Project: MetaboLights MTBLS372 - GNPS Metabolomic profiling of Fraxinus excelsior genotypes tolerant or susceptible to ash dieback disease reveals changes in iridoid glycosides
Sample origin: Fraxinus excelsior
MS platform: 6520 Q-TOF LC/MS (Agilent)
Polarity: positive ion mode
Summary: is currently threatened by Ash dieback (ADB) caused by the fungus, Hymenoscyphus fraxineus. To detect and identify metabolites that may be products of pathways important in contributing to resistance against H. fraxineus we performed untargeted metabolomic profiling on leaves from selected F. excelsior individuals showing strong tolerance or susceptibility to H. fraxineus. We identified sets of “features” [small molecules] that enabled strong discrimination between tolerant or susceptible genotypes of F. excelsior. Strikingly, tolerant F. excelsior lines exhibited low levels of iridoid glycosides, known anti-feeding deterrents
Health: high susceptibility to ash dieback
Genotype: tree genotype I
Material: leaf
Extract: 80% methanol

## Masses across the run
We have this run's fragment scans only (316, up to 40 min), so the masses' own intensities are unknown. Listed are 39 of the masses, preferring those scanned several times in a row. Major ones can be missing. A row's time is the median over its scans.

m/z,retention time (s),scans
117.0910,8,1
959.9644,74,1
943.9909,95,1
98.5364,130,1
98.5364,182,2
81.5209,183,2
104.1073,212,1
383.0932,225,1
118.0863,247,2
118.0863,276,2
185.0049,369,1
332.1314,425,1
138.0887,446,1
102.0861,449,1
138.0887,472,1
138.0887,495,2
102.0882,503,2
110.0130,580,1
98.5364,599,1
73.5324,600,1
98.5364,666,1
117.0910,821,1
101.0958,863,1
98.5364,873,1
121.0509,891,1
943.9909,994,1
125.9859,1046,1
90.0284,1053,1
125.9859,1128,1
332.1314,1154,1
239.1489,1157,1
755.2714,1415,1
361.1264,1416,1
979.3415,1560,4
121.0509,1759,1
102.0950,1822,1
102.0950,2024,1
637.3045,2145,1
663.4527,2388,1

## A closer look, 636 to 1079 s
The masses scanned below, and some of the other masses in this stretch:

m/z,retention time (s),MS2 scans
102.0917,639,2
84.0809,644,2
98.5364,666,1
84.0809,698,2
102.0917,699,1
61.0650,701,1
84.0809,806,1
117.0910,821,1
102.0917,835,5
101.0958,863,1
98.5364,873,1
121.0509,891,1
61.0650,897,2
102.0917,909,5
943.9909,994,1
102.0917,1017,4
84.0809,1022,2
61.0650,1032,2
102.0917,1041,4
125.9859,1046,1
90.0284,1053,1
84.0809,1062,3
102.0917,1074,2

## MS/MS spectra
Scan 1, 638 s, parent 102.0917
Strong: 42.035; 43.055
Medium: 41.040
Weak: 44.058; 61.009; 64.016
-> Assigned product ions: 43.055 C3H7+, 42.035 C2H4N+, 41.040 C3H5+. Ion formula probably C5H12NO+. Estimated probability 0.87.

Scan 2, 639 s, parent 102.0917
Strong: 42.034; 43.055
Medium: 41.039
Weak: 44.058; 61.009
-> Fragments: 43.055 C3H7+, 42.034 C2H4N+, 41.039 C3H5+. Ion formula probably C5H12NO+. Estimated probability 0.87.

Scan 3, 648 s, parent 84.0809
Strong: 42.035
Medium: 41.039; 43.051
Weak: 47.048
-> Ion formula probably C5H10N+. This ion alone may not settle the call. Estimated probability 0.85.

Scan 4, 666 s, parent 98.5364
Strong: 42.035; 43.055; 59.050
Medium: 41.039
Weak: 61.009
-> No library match. No formula scored well.

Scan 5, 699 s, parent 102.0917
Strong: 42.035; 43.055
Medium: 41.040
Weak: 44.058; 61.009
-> Ion formula probably C5H12NO+. Estimated probability 0.87.

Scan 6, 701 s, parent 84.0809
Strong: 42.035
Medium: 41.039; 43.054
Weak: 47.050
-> Assigned product ions: 43.054 C3H7+, 42.035 C2H4N+. Ion C5H10N+, likely [M+H]+ of C5H9N; structure open. Estimated probability 0.88.
Structure candidates for C5H9N [M+H]+, most likely first:
Isovaleronitrile, CC(C)CC#N 0.21
not listed 0.79

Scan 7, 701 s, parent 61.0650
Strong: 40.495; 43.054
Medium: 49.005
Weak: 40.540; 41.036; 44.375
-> Ion formula probably C3H9O+. A better scan would help confirm this. Much of the strong signal is not assigned to this ion.

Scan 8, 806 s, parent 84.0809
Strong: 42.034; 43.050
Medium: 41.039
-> Assigned product ions: 42.034 C2H4N+, 41.039 C3H5+. Ion formula C5H10N+; adduct and structure open. Estimated probability 0.99.

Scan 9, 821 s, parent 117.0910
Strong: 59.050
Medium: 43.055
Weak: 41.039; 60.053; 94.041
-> Ion formula C6H13O2+; adduct and structure open. Estimated probability 1.00.

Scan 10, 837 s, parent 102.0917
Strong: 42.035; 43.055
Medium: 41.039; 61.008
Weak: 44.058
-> Ion formula probably C5H12NO+. Estimated probability 0.87.

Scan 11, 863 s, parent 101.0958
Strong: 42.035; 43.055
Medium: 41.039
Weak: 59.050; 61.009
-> Ion C6H13O+, likely [M+H]+ of C6H12O; structure open. Estimated probability 0.95.
Structure candidates for C6H12O [M+H]+, most likely first:
Methyl isobutyl ketone, CC(=O)CC(C)C 0.15
3-Hexen-1-ol, CCC=CCCO 0.05
not listed 0.80

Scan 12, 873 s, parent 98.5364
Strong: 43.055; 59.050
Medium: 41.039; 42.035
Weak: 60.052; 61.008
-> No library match. No formula scored well.

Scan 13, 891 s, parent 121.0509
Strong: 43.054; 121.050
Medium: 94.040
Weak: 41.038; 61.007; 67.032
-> Ion formula C5H5N4+; adduct and structure open.

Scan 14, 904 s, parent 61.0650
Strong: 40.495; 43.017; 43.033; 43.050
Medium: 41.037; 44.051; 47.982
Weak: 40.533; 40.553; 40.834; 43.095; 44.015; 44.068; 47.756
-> Ion formula probably C3H9O+. Much of the strong signal is not assigned to this ion.

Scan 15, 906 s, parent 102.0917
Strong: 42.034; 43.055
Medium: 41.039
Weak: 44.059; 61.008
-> Ion formula probably C5H12NO+. Estimated probability 0.87.

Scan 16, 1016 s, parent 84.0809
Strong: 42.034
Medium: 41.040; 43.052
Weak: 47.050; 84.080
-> Ion formula probably C5H10N+. This ion alone may not settle the call. Estimated probability 0.85.

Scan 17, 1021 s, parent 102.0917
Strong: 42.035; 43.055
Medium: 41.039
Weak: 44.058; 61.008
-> Ion formula C5H12NO+; adduct and structure open. This ion alone may not settle the call.

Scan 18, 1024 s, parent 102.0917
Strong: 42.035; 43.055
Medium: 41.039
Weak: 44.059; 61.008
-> Assigned ions: 43.055 C3H7+, 41.039 C3H5+. Ion formula probably C5H12NO+. Estimated probability 0.87.

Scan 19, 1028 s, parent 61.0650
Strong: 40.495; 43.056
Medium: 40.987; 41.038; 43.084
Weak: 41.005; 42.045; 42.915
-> Ion formula C3H9O+; adduct and structure open. A better scan would help confirm this.

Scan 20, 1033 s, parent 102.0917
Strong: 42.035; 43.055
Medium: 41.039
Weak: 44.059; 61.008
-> Ion formula probably C5H12NO+. Estimated probability 0.87.

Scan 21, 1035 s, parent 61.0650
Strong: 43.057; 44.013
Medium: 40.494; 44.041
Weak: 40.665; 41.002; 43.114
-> Ion formula C3H9O+; adduct and structure open. A better scan would help confirm this.

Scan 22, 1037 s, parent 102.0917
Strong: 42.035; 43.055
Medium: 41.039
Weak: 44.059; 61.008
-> Assigned product ions: 43.055 C3H7+, 42.035 C2H4N+, 41.039 C3H5+. Ion formula probably C5H12NO+. Estimated probability 0.87.

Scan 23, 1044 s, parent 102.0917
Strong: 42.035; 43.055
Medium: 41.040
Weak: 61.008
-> Ion formula probably C5H12NO+. Estimated probability 0.87.

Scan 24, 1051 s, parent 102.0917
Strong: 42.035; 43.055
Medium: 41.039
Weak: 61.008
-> Ion formula probably C5H12NO+. Estimated probability 0.87.

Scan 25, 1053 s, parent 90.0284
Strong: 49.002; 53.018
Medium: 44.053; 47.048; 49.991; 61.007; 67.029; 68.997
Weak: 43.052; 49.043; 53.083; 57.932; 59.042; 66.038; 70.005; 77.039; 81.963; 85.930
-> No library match. No formula scored well.

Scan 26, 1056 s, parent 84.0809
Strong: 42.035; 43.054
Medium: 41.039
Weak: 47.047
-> Ion formula C5H10N+; adduct and structure open. Estimated probability 0.99.

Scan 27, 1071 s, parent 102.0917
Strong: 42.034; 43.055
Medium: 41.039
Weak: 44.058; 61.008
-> Ion formula probably C5H12NO+. Estimated probability 0.87.

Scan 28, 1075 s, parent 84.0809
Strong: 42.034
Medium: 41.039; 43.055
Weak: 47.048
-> Ion C5H10N+, likely [M+H]+ of C5H9N; structure open. Estimated probability 0.88.
Structure candidates for C5H9N [M+H]+, most likely first:
Isovaleronitrile, CC(C)CC#N 0.21
not listed 0.79

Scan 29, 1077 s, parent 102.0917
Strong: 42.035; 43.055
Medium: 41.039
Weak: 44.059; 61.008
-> Ion formula probably C5H12NO+. Estimated probability 0.87.

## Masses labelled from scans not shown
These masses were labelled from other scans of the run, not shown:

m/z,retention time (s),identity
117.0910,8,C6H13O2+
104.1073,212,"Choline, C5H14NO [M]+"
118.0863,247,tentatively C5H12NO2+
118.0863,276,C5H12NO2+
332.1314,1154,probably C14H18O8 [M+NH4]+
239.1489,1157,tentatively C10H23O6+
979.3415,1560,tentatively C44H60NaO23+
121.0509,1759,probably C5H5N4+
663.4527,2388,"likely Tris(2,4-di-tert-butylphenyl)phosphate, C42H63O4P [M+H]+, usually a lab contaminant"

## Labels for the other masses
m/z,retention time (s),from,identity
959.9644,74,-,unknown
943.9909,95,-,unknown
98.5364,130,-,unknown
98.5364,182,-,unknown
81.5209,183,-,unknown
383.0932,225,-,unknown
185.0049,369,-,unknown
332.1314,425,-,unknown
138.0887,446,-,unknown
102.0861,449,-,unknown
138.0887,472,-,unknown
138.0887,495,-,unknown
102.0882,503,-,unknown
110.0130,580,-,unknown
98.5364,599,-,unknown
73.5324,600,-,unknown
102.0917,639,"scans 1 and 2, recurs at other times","tentatively C5H12NO+ (perhaps background, or a peak's tail)"
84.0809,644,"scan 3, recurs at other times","tentatively C5H10N+ (perhaps background, or a peak's tail)"
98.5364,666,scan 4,unknown
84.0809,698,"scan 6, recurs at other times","probably C5H9N [M+H]+ (perhaps background, or a peak's tail)"
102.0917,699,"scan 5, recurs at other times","tentatively C5H12NO+ (perhaps background, or a peak's tail)"
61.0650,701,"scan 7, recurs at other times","tentatively C3H9O+ (the spectrum may be mixed) (perhaps background, or a peak's tail)"
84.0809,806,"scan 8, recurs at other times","C5H10N+ (perhaps background, or a peak's tail)"
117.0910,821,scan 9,C6H13O2+
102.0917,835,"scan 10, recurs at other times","tentatively C5H12NO+ (perhaps background, or a peak's tail)"
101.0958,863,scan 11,probably C6H12O [M+H]+
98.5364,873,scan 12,unknown
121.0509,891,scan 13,probably C5H5N4+
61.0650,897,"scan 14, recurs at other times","tentatively C3H9O+ (the spectrum may be mixed) (perhaps background, or a peak's tail)"
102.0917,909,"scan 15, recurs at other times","tentatively C5H12NO+ (perhaps background, or a peak's tail)"
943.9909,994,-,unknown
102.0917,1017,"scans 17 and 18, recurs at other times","probably C5H12NO+ (perhaps background, or a peak's tail)"
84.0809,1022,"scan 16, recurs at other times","tentatively C5H10N+ (perhaps background, or a peak's tail)"
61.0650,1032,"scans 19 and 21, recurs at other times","probably C3H9O+ (perhaps background, or a peak's tail)"
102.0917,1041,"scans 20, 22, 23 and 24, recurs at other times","tentatively C5H12NO+ (perhaps background, or a peak's tail)"
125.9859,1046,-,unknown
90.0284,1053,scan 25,unknown
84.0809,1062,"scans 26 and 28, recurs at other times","probably C5H9N [M+H]+ (perhaps background, or a peak's tail)"
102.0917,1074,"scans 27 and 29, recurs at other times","tentatively C5H12NO+ (perhaps background, or a peak's tail)"
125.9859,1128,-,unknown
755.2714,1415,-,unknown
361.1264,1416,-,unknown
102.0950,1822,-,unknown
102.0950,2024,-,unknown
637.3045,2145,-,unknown